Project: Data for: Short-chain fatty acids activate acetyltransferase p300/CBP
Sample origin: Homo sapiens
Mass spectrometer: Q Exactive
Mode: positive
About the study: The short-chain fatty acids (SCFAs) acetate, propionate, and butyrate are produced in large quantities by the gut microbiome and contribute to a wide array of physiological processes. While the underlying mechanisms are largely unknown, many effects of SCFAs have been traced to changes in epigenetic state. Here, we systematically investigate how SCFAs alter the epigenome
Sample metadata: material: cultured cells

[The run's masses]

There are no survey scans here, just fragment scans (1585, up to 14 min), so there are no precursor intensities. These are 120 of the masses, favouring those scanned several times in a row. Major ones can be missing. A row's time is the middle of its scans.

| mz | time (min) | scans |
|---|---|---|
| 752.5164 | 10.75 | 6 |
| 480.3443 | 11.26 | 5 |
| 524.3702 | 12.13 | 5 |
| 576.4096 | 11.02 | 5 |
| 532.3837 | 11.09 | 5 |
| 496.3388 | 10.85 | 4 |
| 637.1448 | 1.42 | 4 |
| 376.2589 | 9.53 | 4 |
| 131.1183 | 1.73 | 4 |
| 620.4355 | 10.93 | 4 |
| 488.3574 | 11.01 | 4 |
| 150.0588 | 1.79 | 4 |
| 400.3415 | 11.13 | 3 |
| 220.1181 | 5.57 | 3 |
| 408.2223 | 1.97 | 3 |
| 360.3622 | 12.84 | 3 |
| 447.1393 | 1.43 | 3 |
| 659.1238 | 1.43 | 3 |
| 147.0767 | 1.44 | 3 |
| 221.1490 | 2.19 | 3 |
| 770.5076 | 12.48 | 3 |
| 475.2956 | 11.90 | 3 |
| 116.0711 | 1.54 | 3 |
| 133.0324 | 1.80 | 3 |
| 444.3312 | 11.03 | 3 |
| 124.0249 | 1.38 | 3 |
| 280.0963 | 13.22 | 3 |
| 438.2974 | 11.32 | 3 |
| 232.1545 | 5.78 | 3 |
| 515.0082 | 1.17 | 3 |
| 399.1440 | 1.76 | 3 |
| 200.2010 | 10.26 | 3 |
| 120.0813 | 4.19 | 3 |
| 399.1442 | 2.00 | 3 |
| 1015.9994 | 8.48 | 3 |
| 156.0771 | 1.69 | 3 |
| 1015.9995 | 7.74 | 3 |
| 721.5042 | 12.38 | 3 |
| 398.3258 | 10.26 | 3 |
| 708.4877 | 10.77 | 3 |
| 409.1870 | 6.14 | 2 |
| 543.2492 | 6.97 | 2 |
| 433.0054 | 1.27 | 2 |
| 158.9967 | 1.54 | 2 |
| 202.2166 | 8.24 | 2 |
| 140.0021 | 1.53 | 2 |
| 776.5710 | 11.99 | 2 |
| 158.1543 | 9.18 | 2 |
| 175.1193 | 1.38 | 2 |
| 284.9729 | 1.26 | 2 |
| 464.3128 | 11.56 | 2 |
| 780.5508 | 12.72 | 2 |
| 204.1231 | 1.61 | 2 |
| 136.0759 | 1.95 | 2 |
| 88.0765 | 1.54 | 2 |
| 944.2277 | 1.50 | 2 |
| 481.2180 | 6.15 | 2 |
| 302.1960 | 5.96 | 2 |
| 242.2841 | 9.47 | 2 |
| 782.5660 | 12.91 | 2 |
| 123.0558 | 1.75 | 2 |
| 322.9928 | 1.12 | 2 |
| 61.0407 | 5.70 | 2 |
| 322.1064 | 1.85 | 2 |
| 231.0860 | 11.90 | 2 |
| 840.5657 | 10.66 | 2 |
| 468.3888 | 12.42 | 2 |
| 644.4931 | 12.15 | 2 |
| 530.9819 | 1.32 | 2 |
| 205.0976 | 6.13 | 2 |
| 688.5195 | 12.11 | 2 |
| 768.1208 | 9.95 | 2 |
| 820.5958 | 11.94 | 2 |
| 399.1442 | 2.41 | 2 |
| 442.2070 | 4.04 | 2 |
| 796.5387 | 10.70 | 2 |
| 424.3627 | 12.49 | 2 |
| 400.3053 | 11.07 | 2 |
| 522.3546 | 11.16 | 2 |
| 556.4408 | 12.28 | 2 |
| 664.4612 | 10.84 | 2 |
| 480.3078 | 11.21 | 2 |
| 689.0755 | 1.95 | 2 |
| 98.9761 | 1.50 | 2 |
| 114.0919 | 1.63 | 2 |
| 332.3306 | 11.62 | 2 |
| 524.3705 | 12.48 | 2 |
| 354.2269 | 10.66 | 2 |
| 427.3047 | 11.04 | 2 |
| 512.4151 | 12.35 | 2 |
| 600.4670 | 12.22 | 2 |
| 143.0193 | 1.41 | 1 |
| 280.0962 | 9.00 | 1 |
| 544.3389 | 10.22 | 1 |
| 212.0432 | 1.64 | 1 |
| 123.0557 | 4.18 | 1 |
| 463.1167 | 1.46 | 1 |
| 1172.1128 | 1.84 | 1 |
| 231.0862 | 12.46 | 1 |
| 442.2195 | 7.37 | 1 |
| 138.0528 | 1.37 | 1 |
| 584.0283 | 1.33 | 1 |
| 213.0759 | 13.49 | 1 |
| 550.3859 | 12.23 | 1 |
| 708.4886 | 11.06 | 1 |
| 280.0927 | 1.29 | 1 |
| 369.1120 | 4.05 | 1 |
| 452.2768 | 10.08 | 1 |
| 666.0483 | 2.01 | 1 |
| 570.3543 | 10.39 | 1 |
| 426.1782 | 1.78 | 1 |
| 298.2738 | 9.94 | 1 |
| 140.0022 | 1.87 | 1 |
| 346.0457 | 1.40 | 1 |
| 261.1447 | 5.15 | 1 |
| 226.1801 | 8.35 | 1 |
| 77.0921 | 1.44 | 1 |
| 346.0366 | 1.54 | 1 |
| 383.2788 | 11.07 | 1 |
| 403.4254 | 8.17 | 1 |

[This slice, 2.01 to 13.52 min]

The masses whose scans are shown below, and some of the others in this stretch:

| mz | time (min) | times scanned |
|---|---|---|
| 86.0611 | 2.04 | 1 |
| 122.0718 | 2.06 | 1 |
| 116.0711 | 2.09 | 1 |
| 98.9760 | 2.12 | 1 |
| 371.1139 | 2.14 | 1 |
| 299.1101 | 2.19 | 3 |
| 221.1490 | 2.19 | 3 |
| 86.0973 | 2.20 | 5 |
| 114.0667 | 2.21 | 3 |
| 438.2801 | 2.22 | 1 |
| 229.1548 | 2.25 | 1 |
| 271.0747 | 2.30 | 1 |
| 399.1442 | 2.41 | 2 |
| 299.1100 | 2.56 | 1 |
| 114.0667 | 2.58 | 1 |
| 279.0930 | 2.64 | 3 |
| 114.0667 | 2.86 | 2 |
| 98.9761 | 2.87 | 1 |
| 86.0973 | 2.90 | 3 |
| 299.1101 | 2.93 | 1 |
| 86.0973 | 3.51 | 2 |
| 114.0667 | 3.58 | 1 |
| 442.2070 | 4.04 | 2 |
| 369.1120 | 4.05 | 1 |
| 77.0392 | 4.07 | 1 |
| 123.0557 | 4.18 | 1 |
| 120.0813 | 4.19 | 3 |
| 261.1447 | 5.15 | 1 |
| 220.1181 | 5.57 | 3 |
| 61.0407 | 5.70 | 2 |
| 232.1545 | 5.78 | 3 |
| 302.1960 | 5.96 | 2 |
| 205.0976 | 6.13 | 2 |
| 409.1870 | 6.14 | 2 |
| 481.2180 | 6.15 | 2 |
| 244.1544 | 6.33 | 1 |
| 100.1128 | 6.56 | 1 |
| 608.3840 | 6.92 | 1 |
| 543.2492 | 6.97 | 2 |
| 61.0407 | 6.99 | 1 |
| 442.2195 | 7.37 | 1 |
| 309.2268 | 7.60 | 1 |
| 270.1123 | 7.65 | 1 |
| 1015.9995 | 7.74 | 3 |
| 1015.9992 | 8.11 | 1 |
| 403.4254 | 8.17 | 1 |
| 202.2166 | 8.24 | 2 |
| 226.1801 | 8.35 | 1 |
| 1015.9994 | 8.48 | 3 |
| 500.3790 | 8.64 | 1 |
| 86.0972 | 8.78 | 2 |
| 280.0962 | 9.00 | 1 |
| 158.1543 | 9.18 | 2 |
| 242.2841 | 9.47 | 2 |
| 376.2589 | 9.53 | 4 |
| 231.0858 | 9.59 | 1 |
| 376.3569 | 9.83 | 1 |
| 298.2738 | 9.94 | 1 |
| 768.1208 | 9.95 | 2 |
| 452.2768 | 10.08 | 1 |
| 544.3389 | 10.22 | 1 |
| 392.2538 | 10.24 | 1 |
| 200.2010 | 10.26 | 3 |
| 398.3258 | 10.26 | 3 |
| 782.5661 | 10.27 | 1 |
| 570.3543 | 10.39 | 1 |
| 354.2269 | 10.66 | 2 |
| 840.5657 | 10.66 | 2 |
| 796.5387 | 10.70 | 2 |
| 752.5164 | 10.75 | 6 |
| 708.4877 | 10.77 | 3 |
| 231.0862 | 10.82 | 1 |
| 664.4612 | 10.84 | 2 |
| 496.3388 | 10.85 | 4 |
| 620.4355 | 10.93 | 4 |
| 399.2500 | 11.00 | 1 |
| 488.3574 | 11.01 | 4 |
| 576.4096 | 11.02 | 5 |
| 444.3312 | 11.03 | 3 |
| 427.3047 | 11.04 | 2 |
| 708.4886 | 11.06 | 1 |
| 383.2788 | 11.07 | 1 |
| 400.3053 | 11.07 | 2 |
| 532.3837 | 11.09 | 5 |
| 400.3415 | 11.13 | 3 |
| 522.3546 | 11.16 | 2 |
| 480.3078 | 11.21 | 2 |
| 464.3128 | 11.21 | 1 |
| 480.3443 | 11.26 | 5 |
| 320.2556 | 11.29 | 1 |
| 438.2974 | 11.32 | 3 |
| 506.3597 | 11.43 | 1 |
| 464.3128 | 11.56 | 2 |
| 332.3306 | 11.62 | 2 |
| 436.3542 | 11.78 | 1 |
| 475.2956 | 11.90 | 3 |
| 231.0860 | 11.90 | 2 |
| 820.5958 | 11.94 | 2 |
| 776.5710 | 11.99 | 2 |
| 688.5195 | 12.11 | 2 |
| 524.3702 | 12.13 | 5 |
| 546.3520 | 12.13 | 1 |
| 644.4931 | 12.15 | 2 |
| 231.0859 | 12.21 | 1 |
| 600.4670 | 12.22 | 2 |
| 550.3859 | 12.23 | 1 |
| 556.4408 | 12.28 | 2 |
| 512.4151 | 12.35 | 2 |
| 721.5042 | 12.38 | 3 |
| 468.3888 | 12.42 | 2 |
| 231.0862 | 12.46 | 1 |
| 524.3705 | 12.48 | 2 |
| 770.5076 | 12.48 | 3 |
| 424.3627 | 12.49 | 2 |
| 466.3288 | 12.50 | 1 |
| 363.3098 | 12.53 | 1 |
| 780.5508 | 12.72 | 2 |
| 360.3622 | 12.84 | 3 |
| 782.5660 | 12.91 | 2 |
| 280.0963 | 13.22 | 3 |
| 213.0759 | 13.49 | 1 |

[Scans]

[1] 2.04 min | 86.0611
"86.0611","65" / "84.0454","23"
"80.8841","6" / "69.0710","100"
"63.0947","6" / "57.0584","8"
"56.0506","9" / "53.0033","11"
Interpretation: Low-mass fragments fit 84.0454 C4H6NO+, 56.0506 C3H6N+.

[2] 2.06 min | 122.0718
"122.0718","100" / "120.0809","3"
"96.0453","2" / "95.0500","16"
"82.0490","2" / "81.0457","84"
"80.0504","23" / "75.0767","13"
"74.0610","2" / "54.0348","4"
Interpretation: Low-mass fragments fit 81.0457 C4H5N2+, 80.0504 C5H6N+. Tentative formulas, best first: C6H8N3+ 0.34.

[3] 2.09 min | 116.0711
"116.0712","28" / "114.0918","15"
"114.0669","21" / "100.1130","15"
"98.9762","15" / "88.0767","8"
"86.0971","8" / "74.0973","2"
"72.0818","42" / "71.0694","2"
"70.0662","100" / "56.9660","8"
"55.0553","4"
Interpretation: [M+H]+ of C5H9NO2; a weak lead is Proline, O=C(O)C1CCCN1 or something close to it. Confidence 0.68.
Chance of each structure for C5H9NO2 [M+H]+: Proline, O=C(O)C1CCCN1 47% | not listed 53%
Peak formulas, by exact mass: m/z 55.0553 C4H7+ | m/z 70.0662 C4H8N+ | m/z 72.0818 C4H10N+ | m/z 88.0767 C4H10NO+ | m/z 116.0712 precursor

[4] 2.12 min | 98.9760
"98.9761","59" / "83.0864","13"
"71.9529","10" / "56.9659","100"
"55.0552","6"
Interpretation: Likely inorganic or metal-containing ion. Confidence 0.80.

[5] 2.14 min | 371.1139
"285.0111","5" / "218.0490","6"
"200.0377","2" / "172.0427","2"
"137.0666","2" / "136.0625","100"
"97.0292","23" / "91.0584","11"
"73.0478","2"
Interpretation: [M+H]+ of C13H18N6O5S, probably s-adenosyl-l-cysteine, Nc1ncnc2c1ncn2C1OC(CSCC(N)C(=O)O)C(O)C1O. Confidence 0.71.
Chance of each structure for C13H18N6O5S [M+H]+: s-adenosyl-l-cysteine, Nc1ncnc2c1ncn2C1OC(CSCC(N)C(=O)O)C(O)C1O 71% | not listed 29%
Peak formulas, by exact mass: m/z 91.0584 C4H11S+ | m/z 97.0292 C5H5O2+

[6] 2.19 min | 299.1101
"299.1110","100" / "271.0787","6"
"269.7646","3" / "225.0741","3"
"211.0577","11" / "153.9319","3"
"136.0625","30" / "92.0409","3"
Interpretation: The ion is C12H20NaO7+.

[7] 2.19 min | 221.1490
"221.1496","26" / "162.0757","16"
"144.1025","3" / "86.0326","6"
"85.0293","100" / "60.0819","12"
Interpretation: Neutral losses: C3H9N to 162.0757. Low-mass fragments fit 60.0819 C3H10N+. Tentative formulas, best first: C9H21N2O4+ 0.46.

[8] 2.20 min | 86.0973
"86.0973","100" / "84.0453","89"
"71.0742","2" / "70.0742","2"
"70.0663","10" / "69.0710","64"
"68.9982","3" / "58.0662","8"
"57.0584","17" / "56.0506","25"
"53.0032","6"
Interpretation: Neutral losses: NH3 to 69.0710. Low-mass fragments fit 70.0663 C4H8N+, 69.0710 C5H9+, 58.0662 C3H8N+, 56.0506 C3H6N+.

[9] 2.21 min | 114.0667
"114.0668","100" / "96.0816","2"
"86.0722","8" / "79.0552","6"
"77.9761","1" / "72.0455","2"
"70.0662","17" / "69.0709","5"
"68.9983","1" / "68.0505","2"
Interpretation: The ion is C4H8N3O+.

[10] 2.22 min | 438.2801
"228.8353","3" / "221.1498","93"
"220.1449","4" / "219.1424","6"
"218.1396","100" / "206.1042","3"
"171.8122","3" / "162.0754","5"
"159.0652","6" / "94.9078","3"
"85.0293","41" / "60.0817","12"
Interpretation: Low-mass fragments fit 85.0293 C4H5O2+, 60.0817 C3H10N+.

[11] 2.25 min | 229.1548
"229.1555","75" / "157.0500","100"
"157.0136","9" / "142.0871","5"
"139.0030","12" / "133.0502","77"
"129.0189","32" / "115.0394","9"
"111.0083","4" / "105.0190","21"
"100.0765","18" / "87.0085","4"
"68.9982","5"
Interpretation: Tentative composition C11H21N2O3+. This spectrum alone may not be enough to confirm it. Some main peaks are unassigned, so the spectrum may be mixed.

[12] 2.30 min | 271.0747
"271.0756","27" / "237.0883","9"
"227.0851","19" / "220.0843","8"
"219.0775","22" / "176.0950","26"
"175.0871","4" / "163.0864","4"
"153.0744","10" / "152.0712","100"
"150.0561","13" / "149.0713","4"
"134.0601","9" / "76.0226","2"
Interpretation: [M+H]+ of C11H14N2O4S; best candidate, uncertain: Cc1ncc(CO)c(C2NC(C(=O)O)CS2)c1O. Confidence 0.54.
Chance of each structure for C11H14N2O4S [M+H]+: Cc1ncc(CO)c(C2NC(C(=O)O)CS2)c1O 54% | Cc1ncc(CO)c(C=NC(CS)C(=O)O)c1O (in silico) 7% | not listed 39%
Peak formulas, by exact mass: m/z 134.0601 C8H8NO+ | m/z 150.0561 C8H8NO2+ | m/z 152.0712 C8H10NO2+ | m/z 163.0864 C9H11N2O+ | m/z 219.0775 C11H11N2O3+ | m/z 227.0851 C10H15N2O2S+ | m/z 237.0883 C11H13N2O4+ | m/z 271.0756 precursor

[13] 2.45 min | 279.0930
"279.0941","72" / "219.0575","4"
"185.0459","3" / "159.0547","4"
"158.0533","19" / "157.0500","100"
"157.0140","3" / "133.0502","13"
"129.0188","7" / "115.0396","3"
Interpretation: Tentative composition C18H16OP+. Some main peaks are unassigned, so the spectrum may be mixed.

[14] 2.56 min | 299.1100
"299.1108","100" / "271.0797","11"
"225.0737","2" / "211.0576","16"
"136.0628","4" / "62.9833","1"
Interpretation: [M+Na]+ of C12H20O7, probably Triethyl citrate, CCOC(=O)CC(O)(CC(=O)OCC)C(=O)OCC. Confidence 0.73.
Chance of each structure for C12H20O7 [M+Na]+: Triethyl citrate, CCOC(=O)CC(O)(CC(=O)OCC)C(=O)OCC 73% | not listed 27%
Peak formulas, by exact mass: m/z 62.9833 C2NaO+ | m/z 211.0576 C8H12NaO5+ | m/z 225.0737 C9H14NaO5+ | m/z 271.0797 C10H16NaO7+ | m/z 299.1108 precursor

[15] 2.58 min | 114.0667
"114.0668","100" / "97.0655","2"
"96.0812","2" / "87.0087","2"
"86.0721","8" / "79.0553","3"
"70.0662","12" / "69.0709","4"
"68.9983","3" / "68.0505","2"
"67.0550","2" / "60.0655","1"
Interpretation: Ion C4H8N3O+, likely [M+H]+ of C4H7N3O; structure open.

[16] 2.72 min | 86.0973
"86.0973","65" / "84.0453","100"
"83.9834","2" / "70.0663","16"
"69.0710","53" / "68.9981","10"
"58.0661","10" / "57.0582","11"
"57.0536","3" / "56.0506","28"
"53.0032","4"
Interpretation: Neutral losses: NH3 to 69.0710. Low-mass fragments fit 70.0663 C4H8N+, 69.0710 C5H9+, 58.0661 C3H8N+, 56.0506 C3H6N+.

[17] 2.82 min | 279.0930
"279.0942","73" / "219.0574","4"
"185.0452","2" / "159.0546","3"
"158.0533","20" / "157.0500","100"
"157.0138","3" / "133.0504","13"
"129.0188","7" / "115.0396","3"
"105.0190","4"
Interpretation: Tentative composition C18H16OP+. Some main peaks are unassigned, so the spectrum may be mixed.

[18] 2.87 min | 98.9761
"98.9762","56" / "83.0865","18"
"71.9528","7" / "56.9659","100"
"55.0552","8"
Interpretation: Likely inorganic or metal-containing ion. Confidence 0.80.

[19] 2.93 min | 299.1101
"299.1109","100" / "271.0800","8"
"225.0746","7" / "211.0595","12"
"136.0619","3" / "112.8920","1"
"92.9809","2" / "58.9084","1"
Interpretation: [M+Na]+ of C12H20O7, probably Triethyl citrate, CCOC(=O)CC(O)(CC(=O)OCC)C(=O)OCC. Confidence 0.72.
Chance of each structure for C12H20O7 [M+Na]+: Triethyl citrate, CCOC(=O)CC(O)(CC(=O)OCC)C(=O)OCC 72% | not listed 28%
Peak formulas, by exact mass: m/z 211.0595 C8H12NaO5+ | m/z 225.0746 C9H14NaO5+ | m/z 271.0800 C10H16NaO7+ | m/z 299.1109 precursor

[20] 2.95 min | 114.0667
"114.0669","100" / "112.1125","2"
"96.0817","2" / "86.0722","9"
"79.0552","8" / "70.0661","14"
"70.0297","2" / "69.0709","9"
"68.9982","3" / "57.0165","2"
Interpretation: Ion C4H8N3O+, likely [M+H]+ of C4H7N3O; structure open.

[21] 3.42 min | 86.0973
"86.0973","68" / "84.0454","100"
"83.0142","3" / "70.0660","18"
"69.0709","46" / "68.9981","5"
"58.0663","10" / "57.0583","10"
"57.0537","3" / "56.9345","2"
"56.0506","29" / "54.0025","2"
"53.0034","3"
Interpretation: Neutral losses: NH3 to 69.0709. Low-mass fragments fit 70.0660 C4H8N+, 69.0709 C5H9+, 58.0663 C3H8N+, 56.0506 C3H6N+.

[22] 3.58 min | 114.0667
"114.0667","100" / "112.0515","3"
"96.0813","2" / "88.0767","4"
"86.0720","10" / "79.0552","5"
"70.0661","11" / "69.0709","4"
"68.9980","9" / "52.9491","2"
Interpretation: Ion C4H8N3O+, likely [M+H]+ of C4H7N3O; structure open.

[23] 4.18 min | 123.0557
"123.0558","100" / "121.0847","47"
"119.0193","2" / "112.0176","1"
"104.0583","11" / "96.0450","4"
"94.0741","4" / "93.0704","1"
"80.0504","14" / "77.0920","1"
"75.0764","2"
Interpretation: Tentative composition C6H7N2O+. This scan alone may not settle the call.

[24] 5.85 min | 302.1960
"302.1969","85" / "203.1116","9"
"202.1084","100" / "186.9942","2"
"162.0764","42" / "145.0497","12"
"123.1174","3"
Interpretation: [M+H]+ of C15H27NO5, probably CC1(C)CC(O)CC(C)(C)N1CCOC(=O)CCC(=O)O. Confidence 0.72.
Chance of each structure for C15H27NO5 [M+H]+: CC1(C)CC(O)CC(C)(C)N1CCOC(=O)CCC(=O)O 72% | not listed 28%
Peak formulas, by exact mass: m/z 145.0497 C6H9O4+ (*CCOC(=O)CCC(=O)O) | m/z 162.0764 C6H12NO4+ | m/z 202.1084 C9H16NO4+ | m/z 302.1969 precursor

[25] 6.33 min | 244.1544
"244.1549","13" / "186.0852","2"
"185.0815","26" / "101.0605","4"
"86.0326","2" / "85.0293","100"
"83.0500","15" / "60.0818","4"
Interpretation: [M]+ of CAR 5:1, C12H22NO4; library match, given at the level the spectrum supports.
Peak formulas, by exact mass: m/z 60.0818 C3H10N+ | m/z 83.0500 C5H7O+ | m/z 85.0293 C4H5O2+ | m/z 101.0605 C5H9O2+ | m/z 185.0815 C9H13O4+ | m/z 244.1549 precursor

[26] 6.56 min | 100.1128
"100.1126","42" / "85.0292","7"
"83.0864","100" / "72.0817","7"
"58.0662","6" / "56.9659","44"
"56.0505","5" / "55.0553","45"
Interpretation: The ion is C6H14N+. Confidence 1.00. Likely class: Organonitrogen compounds.
Peak formulas, by exact mass: m/z 55.0553 C4H7+ | m/z 56.0505 C3H6N+ | m/z 58.0662 C3H8N+ | m/z 72.0817 C4H10N+ | m/z 83.0864 C6H11+ | m/z 100.1126 precursor

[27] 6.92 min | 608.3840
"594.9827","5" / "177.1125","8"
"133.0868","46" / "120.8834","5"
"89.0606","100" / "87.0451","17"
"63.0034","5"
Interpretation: Best structure, with high confidence: HO-PEG13-OH, OCCOCCOCCOCCOCCOCCOCCOCCOCCOCCOCCOCCOCCO (C26H54O14, [M+NH4]+). Confidence 0.96. Likely class: Organooxygen compounds.
Chance of each structure for C26H54O14 [M+NH4]+: HO-PEG13-OH, OCCOCCOCCOCCOCCOCCOCCOCCOCCOCCOCCOCCOCCO 96% | not listed 4%
Peak formulas, by exact mass: m/z 87.0451 C4H7O2+ | m/z 89.0606 C4H9O2+ (*CCOCCO) | m/z 133.0868 C6H13O3+ (*CCOCCOCCO) | m/z 177.1125 C8H17O4+ (*CCOCCOCCOCCO)

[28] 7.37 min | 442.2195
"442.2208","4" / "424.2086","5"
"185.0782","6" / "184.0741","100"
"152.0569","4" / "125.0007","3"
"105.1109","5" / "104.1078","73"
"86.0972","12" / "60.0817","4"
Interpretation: Ion C18H37NO9P+, likely [M+H]+ of C18H36NO9P; structure open. Confidence 0.91.
Peak formulas, by exact mass: m/z 86.0972 C5H12N+ | m/z 104.1078 C5H14NO+ | m/z 184.0741 C5H15NO4P+ | m/z 424.2086 C18H35NO8P+ | m/z 442.2208 precursor

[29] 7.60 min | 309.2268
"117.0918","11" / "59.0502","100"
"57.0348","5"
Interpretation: Ion C15H33O6+, likely [M+H]+ of C15H32O6; structure open. Confidence 1.00.
Chance of each structure for C15H32O6 [M+H]+: PPG (5), CC(O)COC(C)COC(C)COC(C)COC(C)CO 28% | CC(O)COCC(C)OC(C)COCC(C)OC(C)CO 8% | CC(O)COC(C)COCC(C)OCC(C)OCC(C)O 4% | OCCCOCCCOCCCOCCCOCCCO 3% | not listed 57%
Peak formulas, by exact mass: m/z 57.0348 C3H5O+ | m/z 59.0502 C3H7O+ | m/z 117.0918 C6H13O2+

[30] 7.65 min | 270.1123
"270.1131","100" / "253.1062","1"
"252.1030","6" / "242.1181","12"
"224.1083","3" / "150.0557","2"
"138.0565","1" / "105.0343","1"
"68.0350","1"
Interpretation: Ion C16H16NO3+, likely [M+H]+ of C16H15NO3; structure open. Confidence 0.92.
Peak formulas, by exact mass: m/z 105.0343 C7H5O+ | m/z 138.0565 C7H8NO2+ | m/z 150.0557 C8H8NO2+ | m/z 224.1083 C15H14NO+ | m/z 242.1181 C15H16NO2+ | m/z 252.1030 C16H14NO2+ | m/z 270.1131 precursor

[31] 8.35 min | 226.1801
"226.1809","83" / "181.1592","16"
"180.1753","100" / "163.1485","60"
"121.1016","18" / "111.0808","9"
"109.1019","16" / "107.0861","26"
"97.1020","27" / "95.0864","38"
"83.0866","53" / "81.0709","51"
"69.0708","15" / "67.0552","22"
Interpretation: The ion is C13H24NO2+. Confidence 1.00.
Chance of each structure: 13-amino-13-oxotridecanoic acid, NC(=O)CCCCCCCCCCCC(=O)O as [M+H-H2O]+ (in silico) 9% | azacyclotetradecane-2,14-dione, O=C1CCCCCCCCCCCC(=O)N1 as [M+H]+ 3% | 12-(methylamino)-12-oxododecanoic acid, CNC(=O)CCCCCCCCCCC(=O)O as [M+H-H2O]+ 3% | not listed 85%
Peak formulas, by exact mass: m/z 67.0552 C5H7+ | m/z 69.0708 C5H9+ | m/z 81.0709 C6H9+ | m/z 83.0866 C6H11+ | m/z 95.0864 C7H11+ | m/z 97.1020 C7H13+ | m/z 107.0861 C8H11+ | m/z 109.1019 C8H13+ | m/z 111.0808 C7H11O+ | m/z 121.1016 C9H13+ | m/z 163.1485 C12H19+ | m/z 180.1753 C12H22N+ | m/z 181.1592 C12H21O+ | m/z 226.1809 precursor

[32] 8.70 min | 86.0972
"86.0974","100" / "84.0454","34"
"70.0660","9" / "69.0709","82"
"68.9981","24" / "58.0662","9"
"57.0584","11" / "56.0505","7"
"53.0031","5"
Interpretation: The ion is C5H12N+. Possibly formed in the source. Confidence 0.90.
Peak formulas, by exact mass: m/z 56.0505 C3H6N+ | m/z 58.0662 C3H8N+ | m/z 69.0709 C5H9+ | m/z 70.0660 C4H8N+ | m/z 86.0974 precursor

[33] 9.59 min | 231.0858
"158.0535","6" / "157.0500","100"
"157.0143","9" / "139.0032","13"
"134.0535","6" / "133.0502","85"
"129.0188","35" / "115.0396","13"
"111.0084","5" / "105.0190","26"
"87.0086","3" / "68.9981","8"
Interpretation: Ion C10H15O6+, likely [M+H]+ of C10H14O6; structure open. Confidence 0.77.
Chance of each structure: 5-ethoxy-3-ethoxycarbonyl-3-hydroxy-5-oxopentanoic acid, CCOC(=O)CC(O)(CC(=O)O)C(=O)OCC as [M+H-H2O]+ 7% | CCOC(=O)CC(=O)CC(=O)C(=O)OCC as [M+H]+ (in silico) 6% | CCOC(=O)CC(O)(CC(=O)OCC)C(=O)O as [M+H-H2O]+ 5% | not listed 82%
Peak formulas, by exact mass: m/z 68.9981 C3HO2+ | m/z 105.0190 C3H5O4+ | m/z 111.0084 C5H3O3+ | m/z 115.0396 C5H7O3+ | m/z 129.0188 C5H5O4+ | m/z 133.0502 C5H9O4+ | m/z 157.0143 C6H5O5+ | m/z 157.0500 C7H9O4+

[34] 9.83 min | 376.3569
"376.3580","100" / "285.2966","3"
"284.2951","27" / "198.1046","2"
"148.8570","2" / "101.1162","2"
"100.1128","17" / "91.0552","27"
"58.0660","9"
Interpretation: Ion C25H46NO+, likely [M]+ of C25H46NO; structure open. Confidence 0.86.
Chance of each structure for C25H46NO [M]+: C[N+](C)(CCCCCCCCCCCCCCCCO)Cc1ccccc1 (in silico) 15% | not listed 85%
Peak formulas, by exact mass: m/z 58.0660 C3H8N+ | m/z 91.0552 C7H7+ | m/z 100.1128 C6H14N+ | m/z 284.2951 C18H38NO+ | m/z 376.3580 precursor

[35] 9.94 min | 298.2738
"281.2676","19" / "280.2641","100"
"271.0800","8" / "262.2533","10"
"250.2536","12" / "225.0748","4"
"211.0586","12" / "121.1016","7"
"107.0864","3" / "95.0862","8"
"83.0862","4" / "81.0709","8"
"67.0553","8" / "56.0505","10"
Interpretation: A weak lead: SPB 18:2;O2, C18H35NO2, [M+H]+. Confidence 0.61.
Peak formulas, by exact mass: m/z 56.0505 C3H6N+ | m/z 67.0553 C5H7+ | m/z 81.0709 C6H9+ | m/z 95.0862 C7H11+ | m/z 121.1016 C9H13+ | m/z 250.2536 C17H32N+ | m/z 262.2533 C18H32N+ | m/z 280.2641 C18H34NO+

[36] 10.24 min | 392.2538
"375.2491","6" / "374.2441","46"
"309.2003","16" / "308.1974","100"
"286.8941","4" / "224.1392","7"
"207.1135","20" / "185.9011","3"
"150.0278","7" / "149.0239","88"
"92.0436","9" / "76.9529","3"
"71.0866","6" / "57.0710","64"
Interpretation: Ion C21H34N3O4+, likely [M+H]+ of C21H33N3O4; structure open. Confidence 0.86.
Chance of each structure for C21H33N3O4 [M+H]+: CC(C)(C)C(=O)Nc1cc(NC(=O)C(C)(C)C)c(O)c(NC(=O)C(C)(C)C)c1 (in silico) 19% | not listed 81%
Peak formulas, by exact mass: m/z 57.0710 C4H9+ | m/z 71.0866 C5H11+ | m/z 149.0239 C8H5O3+ | m/z 207.1135 C11H15N2O2+ | m/z 224.1392 C11H18N3O2+ | m/z 308.1974 C16H26N3O3+ | m/z 374.2441 C21H32N3O3+

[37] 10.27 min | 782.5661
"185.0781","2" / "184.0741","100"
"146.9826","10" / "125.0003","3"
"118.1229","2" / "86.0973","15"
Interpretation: Tentative composition C42H82NNaO8P+. This scan alone may not settle the call. Confidence 0.82.
Peak formulas, by exact mass: m/z 86.0973 C5H12N+ | m/z 146.9826 C2H5NaO4P+

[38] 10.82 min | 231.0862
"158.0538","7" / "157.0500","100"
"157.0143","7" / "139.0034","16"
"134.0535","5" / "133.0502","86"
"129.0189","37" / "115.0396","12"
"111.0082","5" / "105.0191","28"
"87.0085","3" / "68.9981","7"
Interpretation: Ion C10H15O6+, likely [M+H]+ of C10H14O6; structure open. Confidence 0.77.
Chance of each structure: 5-ethoxy-3-ethoxycarbonyl-3-hydroxy-5-oxopentanoic acid, CCOC(=O)CC(O)(CC(=O)O)C(=O)OCC as [M+H-H2O]+ 7% | CCOC(=O)CC(=O)CC(=O)C(=O)OCC as [M+H]+ (in silico) 6% | CCOC(=O)CC(O)(CC(=O)OCC)C(=O)O as [M+H-H2O]+ 5% | not listed 82%
Peak formulas, by exact mass: m/z 68.9981 C3HO2+ | m/z 105.0191 C3H5O4+ | m/z 111.0082 C5H3O3+ | m/z 115.0396 C5H7O3+ | m/z 129.0189 C5H5O4+ | m/z 133.0502 C5H9O4+ | m/z 157.0143 C6H5O5+ | m/z 157.0500 C7H9O4+

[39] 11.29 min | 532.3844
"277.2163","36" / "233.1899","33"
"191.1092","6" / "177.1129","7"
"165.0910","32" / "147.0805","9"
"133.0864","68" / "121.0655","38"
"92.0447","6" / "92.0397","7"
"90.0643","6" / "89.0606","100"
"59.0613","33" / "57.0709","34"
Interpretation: [M+NH4]+ of C28H50O8, probably CC(C)(C)CC(C)(C)c1ccc(OCCOCCOCCOCCOCCOCCOCCO)cc1. Confidence 0.76.
Chance of each structure for C28H50O8 [M+NH4]+: CC(C)(C)CC(C)(C)c1ccc(OCCOCCOCCOCCOCCOCCOCCO)cc1 76% | not listed 24%
Peak formulas, by exact mass: m/z 57.0709 C4H9+ (*C(C)(C)C) | m/z 121.0655 C8H9O+ | m/z 147.0805 C10H11O+ | m/z 165.0910 C10H13O2+ | m/z 191.1092 C12H15O2+ | m/z 233.1899 C16H25O+ (*CCOc1ccc(C(C)(C)CC(C)(C)C)cc1) | m/z 277.2163 C18H29O2+ (*CCOCCOc1ccc(C(C)(C)CC(C)(C)C)cc1)

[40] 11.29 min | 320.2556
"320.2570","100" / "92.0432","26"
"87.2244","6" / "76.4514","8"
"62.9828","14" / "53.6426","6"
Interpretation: The ion is C18H35NNaO2+. This ion alone may not settle the call.

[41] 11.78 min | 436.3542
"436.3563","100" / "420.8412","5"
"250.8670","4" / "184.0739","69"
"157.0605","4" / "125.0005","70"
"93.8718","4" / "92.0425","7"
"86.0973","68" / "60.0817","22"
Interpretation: [M+H]+ of C23H50NO4P; a weak lead is 2-[hydroxy(octadecoxy)phosphoryl]oxyethyl-trimethylazanium, CCCCCCCCCCCCCCCCCCOP(=O)([O-])OCC[N+](C)(C)C or something close to it. Confidence 0.68.
Peak formulas, by exact mass: m/z 60.0817 C3H10N+ | m/z 86.0973 C5H12N+ | m/z 125.0005 C2H6O4P+ | m/z 184.0739 C5H15NO4P+ | m/z 436.3563 precursor

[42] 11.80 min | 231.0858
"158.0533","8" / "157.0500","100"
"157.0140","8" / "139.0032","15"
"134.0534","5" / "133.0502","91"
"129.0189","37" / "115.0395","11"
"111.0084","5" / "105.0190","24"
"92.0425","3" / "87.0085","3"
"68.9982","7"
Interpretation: Ion C10H15O6+, likely [M+H]+ of C10H14O6; structure open. Confidence 0.77.
Chance of each structure: 5-ethoxy-3-ethoxycarbonyl-3-hydroxy-5-oxopentanoic acid, CCOC(=O)CC(O)(CC(=O)O)C(=O)OCC as [M+H-H2O]+ 7% | CCOC(=O)CC(=O)CC(=O)C(=O)OCC as [M+H]+ (in silico) 6% | CCOC(=O)CC(O)(CC(=O)OCC)C(=O)O as [M+H-H2O]+ 5% | not listed 82%
Peak formulas, by exact mass: m/z 68.9982 C3HO2+ | m/z 105.0190 C3H5O4+ | m/z 111.0084 C5H3O3+ | m/z 115.0395 C5H7O3+ | m/z 129.0189 C5H5O4+ | m/z 133.0502 C5H9O4+ | m/z 157.0140 C6H5O5+ | m/z 157.0500 C7H9O4+

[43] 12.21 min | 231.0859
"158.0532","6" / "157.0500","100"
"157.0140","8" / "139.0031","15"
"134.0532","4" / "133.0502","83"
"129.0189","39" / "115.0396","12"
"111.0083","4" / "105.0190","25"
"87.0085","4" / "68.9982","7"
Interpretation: Ion C10H15O6+, likely [M+H]+ of C10H14O6; structure open. Confidence 0.77.
Chance of each structure: 5-ethoxy-3-ethoxycarbonyl-3-hydroxy-5-oxopentanoic acid, CCOC(=O)CC(O)(CC(=O)O)C(=O)OCC as [M+H-H2O]+ 7% | CCOC(=O)CC(=O)CC(=O)C(=O)OCC as [M+H]+ (in silico) 6% | CCOC(=O)CC(O)(CC(=O)OCC)C(=O)O as [M+H-H2O]+ 5% | not listed 82%
Peak formulas, by exact mass: m/z 68.9982 C3HO2+ | m/z 87.0085 C3H3O3+ | m/z 105.0190 C3H5O4+ | m/z 115.0396 C5H7O3+ | m/z 129.0189 C5H5O4+ | m/z 133.0502 C5H9O4+ | m/z 157.0140 C6H5O5+ | m/z 157.0500 C7H9O4+

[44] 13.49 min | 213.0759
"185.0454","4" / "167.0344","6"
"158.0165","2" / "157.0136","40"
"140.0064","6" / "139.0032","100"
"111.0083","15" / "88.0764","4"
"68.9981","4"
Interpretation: Ion C10H13O5+, likely [M+H]+ of C10H12O5; structure open. Confidence 0.77.
Chance of each structure for C10H12O5 [M+H]+: butyl 2-(2,5-dioxofuran-3-yl)acetate, CCCCOC(=O)CC1=CC(=O)OC1=O 8% | 5-butoxycarbonylfuran-2-carboxylic acid, CCCCOC(=O)c1ccc(C(=O)O)o1 4% | CC(C)COC(=O)C=C1C=C(O)C(=O)O1 4% | not listed 84%
Peak formulas, by exact mass: m/z 111.0083 C5H3O3+ | m/z 157.0136 C6H5O5+ | m/z 167.0344 C8H7O4+

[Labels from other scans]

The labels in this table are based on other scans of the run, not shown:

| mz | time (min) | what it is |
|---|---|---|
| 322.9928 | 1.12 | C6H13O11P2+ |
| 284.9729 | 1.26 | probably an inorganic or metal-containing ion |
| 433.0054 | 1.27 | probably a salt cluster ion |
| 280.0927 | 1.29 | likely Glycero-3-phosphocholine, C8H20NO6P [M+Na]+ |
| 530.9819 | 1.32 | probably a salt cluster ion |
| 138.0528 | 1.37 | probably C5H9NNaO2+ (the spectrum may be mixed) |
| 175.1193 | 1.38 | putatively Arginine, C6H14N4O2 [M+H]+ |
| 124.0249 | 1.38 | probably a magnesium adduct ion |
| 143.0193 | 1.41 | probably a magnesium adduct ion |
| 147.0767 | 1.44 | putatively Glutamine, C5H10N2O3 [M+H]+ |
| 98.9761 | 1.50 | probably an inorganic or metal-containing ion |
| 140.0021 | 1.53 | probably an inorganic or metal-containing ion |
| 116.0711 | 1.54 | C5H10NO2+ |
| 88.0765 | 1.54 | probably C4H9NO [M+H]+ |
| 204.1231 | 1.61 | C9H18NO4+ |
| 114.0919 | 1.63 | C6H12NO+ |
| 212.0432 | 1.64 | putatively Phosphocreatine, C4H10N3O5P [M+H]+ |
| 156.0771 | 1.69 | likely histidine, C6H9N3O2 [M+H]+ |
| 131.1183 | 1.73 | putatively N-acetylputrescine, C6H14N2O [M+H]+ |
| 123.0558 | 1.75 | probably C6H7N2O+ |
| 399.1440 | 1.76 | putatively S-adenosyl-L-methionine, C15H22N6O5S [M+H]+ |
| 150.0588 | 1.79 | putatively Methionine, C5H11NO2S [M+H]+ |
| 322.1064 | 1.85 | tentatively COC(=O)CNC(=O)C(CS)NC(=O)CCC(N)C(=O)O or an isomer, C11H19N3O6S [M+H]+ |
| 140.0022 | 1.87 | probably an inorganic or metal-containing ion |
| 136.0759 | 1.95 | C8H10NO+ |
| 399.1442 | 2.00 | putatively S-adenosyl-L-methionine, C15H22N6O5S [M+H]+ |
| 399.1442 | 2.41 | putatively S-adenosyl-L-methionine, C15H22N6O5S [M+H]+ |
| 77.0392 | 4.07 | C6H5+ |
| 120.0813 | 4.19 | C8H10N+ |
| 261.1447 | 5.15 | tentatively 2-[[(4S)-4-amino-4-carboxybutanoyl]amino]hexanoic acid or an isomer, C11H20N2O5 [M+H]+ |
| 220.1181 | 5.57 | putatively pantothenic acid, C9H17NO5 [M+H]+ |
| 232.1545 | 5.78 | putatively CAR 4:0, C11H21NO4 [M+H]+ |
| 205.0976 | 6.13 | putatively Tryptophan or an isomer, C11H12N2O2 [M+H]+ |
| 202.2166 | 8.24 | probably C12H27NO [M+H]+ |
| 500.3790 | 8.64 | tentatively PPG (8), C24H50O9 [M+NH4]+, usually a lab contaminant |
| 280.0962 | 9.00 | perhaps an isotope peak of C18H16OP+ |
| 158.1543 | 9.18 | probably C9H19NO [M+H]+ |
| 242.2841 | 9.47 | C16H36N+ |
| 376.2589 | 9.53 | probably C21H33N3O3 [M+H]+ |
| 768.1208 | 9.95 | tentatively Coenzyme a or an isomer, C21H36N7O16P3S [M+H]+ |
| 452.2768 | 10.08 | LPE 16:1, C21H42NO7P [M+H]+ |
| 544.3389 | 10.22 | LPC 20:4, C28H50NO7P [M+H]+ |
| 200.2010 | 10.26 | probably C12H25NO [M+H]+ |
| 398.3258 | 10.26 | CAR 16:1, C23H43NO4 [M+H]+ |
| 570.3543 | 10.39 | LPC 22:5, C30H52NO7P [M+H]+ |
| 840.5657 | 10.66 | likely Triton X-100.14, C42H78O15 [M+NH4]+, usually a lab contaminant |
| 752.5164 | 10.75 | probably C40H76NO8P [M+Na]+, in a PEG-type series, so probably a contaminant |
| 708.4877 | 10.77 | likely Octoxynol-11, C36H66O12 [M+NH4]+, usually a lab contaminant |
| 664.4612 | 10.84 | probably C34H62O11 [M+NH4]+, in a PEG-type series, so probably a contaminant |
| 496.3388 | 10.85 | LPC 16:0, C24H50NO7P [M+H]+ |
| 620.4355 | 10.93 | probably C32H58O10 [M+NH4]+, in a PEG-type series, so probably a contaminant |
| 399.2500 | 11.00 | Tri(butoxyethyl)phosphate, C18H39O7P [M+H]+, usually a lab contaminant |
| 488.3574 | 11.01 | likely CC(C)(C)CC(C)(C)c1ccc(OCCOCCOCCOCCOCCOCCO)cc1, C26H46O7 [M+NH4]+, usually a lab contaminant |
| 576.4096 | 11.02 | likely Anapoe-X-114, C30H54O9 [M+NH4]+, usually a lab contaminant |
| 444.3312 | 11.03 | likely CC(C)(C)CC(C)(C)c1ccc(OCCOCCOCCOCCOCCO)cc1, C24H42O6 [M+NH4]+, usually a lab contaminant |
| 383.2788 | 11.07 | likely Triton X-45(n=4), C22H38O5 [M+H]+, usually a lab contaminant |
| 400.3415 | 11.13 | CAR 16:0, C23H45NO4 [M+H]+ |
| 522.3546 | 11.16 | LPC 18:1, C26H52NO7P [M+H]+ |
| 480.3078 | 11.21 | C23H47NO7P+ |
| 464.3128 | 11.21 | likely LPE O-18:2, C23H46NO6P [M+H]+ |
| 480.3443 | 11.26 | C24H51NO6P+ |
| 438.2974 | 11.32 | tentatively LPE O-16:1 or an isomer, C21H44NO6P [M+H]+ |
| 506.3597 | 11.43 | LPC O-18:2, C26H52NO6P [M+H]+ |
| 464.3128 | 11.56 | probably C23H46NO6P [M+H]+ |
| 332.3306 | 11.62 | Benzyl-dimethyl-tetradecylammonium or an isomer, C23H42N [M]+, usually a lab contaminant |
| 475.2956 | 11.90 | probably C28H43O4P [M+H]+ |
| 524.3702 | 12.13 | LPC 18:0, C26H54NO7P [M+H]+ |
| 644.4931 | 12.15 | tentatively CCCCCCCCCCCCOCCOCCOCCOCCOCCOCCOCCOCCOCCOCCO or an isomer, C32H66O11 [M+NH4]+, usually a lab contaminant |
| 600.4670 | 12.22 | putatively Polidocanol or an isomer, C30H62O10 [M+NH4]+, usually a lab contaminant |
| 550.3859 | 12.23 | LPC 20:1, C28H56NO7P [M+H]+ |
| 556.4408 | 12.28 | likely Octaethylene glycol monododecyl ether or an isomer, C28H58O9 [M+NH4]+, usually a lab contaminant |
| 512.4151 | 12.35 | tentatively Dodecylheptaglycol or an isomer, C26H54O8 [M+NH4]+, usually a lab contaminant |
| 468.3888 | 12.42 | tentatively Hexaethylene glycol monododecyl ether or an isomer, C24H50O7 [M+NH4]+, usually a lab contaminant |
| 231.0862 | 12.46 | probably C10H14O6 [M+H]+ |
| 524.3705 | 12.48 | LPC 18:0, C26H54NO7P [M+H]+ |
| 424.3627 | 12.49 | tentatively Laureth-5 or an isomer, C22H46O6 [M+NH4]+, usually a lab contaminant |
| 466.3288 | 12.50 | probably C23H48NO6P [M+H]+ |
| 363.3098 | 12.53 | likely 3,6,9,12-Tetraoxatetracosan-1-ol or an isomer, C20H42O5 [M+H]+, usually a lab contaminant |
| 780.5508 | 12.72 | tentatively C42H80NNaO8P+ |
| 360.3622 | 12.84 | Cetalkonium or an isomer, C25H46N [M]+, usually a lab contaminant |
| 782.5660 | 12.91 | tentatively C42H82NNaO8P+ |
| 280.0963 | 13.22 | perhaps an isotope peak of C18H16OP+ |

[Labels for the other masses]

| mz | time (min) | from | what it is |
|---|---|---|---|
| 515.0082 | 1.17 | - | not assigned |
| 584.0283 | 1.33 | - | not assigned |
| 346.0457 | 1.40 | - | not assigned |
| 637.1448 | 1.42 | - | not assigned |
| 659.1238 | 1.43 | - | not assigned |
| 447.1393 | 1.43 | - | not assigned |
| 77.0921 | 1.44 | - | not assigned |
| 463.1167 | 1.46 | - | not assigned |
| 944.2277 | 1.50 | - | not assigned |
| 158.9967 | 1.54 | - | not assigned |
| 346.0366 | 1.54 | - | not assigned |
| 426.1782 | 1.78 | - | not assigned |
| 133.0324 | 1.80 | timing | probably [M+H-NH3]+ of the molecule that gives 150.0588 (putatively Methionine) |
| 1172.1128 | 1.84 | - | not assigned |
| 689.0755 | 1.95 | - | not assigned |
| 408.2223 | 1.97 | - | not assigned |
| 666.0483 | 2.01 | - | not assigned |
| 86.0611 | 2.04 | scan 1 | not assigned |
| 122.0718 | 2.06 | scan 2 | not assigned |
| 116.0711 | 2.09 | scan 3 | tentatively Proline or an isomer, C5H9NO2 [M+H]+ |
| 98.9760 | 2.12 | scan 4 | probably an inorganic or metal-containing ion |
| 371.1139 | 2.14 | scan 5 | likely s-adenosyl-l-cysteine, C13H18N6O5S [M+H]+ |
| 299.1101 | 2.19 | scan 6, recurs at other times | probably C12H20NaO7+ (perhaps background, or a peak's tail) |
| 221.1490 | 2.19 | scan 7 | not assigned |
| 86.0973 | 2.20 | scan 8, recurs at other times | not assigned (perhaps background, or a peak's tail) |
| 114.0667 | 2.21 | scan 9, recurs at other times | probably C4H8N3O+ (perhaps background, or a peak's tail) |
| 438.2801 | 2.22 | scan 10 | not assigned |
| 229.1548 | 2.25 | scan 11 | tentatively C11H21N2O3+ (the spectrum may be mixed) |
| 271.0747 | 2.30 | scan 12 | tentatively Cc1ncc(CO)c(C2NC(C(=O)O)CS2)c1O, C11H14N2O4S [M+H]+ |
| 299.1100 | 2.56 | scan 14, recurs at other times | likely Triethyl citrate, C12H20O7 [M+Na]+, usually a lab contaminant (perhaps background, or a peak's tail) |
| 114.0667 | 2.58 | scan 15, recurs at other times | probably C4H7N3O [M+H]+ (perhaps background, or a peak's tail) |
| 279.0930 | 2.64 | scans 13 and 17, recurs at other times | tentatively C18H16OP+ (the spectrum may be mixed) (perhaps background, or a peak's tail) |
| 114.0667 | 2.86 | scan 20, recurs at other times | probably C4H7N3O [M+H]+ (perhaps background, or a peak's tail) |
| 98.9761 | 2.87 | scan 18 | probably an inorganic or metal-containing ion |
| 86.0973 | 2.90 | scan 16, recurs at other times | not assigned (perhaps background, or a peak's tail) |
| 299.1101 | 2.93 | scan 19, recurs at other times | likely Triethyl citrate, C12H20O7 [M+Na]+, usually a lab contaminant (perhaps background, or a peak's tail) |
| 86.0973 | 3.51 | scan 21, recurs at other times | not assigned (perhaps background, or a peak's tail) |
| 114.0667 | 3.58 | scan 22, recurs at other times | probably C4H7N3O [M+H]+ (perhaps background, or a peak's tail) |
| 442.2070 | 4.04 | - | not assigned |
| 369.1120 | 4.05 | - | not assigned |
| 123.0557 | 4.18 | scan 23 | tentatively C6H7N2O+ |
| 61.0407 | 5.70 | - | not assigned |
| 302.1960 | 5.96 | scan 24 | likely CC1(C)CC(O)CC(C)(C)N1CCOC(=O)CCC(=O)O, C15H27NO5 [M+H]+, usually a lab contaminant |
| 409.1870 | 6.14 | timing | probably [2M+H]+ of the molecule that gives 205.0976 (putatively Tryptophan or an isomer) |
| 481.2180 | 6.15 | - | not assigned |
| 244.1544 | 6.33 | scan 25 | putatively CAR 5:1, C12H22NO4 [M]+ |
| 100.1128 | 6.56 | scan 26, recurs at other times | C6H14N+ (perhaps background, or a peak's tail) |
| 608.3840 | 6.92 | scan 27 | HO-PEG13-OH, C26H54O14 [M+NH4]+, usually a lab contaminant |
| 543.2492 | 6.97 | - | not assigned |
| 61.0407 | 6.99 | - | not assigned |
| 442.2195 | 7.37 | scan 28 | probably C18H36NO9P [M+H]+ |
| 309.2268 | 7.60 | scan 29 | probably C15H32O6 [M+H]+ |
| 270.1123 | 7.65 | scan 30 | probably C16H15NO3 [M+H]+ |
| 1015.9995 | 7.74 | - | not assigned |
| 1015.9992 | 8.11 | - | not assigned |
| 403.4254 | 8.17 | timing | probably [2M+H]+ of the molecule that gives 202.2166 (C12H27NO) |
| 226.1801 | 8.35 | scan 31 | C13H24NO2+ |
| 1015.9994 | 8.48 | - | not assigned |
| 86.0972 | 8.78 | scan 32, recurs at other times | probably C5H12N+ (perhaps background, or a peak's tail) |
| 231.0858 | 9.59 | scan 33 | probably C10H14O6 [M+H]+ |
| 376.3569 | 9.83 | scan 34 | probably C25H46NO [M]+ |
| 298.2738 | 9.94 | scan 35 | tentatively SPB 18:2;O2, C18H35NO2 [M+H]+ |
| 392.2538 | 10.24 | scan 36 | probably C21H33N3O4 [M+H]+ |
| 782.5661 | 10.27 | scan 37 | tentatively C42H82NNaO8P+ |
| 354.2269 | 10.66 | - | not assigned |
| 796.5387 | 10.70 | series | likely a PEG-type polymer or detergent, one of a series with steps of C2H4O |
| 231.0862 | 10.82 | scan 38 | probably C10H14O6 [M+H]+ |
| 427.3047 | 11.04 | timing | probably [M+H]+ of the molecule that gives 444.3312 (likely CC(C)(C)CC(C)(C)c1ccc(OCCOCCOCCOCCOCCO)cc1), usually a lab contaminant |
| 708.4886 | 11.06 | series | likely a PEG-type polymer or detergent, one of a series with steps of C2H4O |
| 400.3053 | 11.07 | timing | probably [M+NH4]+ of the molecule that gives 383.2788 (likely Triton X-45(n=4)), usually a lab contaminant |
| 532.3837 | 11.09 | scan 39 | likely CC(C)(C)CC(C)(C)c1ccc(OCCOCCOCCOCCOCCOCCOCCO)cc1, C28H50O8 [M+NH4]+, usually a lab contaminant |
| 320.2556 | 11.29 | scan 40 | probably C18H35NNaO2+ |
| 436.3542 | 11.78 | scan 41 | tentatively 2-[hydroxy(octadecoxy)phosphoryl]oxyethyl-trimethylazanium or an isomer, C23H50NO4P [M+H]+, usually a lab contaminant |
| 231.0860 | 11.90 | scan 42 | probably C10H14O6 [M+H]+ |
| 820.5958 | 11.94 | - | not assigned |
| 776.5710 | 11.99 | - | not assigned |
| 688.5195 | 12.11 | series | likely a PEG-type polymer or detergent, one of a series with steps of C2H4O |
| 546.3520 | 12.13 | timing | probably [M+Na]+ of the molecule that gives 524.3702 (LPC 18:0) |
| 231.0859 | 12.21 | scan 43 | probably C10H14O6 [M+H]+ |
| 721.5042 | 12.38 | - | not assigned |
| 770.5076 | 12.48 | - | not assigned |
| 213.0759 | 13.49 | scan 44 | probably C10H12O5 [M+H]+ |

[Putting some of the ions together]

- At 1.79 min, 2 masses probably come from one molecule, putatively Methionine (C5H11NO2S): 150.0588 [M+H]+ and 133.0324 [M+H-NH3]+.
- At 6.13 min, 2 masses probably come from one molecule, putatively Tryptophan or an isomer (C11H12N2O2): 205.0976 [M+H]+ and 409.1870 [2M+H]+.
- At 8.24 min, 2 masses probably come from one molecule, C12H27NO: 202.2166 [M+H]+ and 403.4254 [2M+H]+.
- At 11.03 min, 2 masses probably come from one molecule, likely CC(C)(C)CC(C)(C)c1ccc(OCCOCCOCCOCCOCCO)cc1 (C24H42O6), usually a lab contaminant: 444.3312 [M+NH4]+ and 427.3047 [M+H]+.
- At 11.07 min, 2 masses probably come from one molecule, likely Triton X-45(n=4) (C22H38O5), usually a lab contaminant: 383.2788 [M+H]+ and 400.3053 [M+NH4]+.
- At 12.13 min, 2 masses probably come from one molecule, LPC 18:0 (C26H54NO7P): 524.3702 [M+H]+ and 546.3520 [M+Na]+.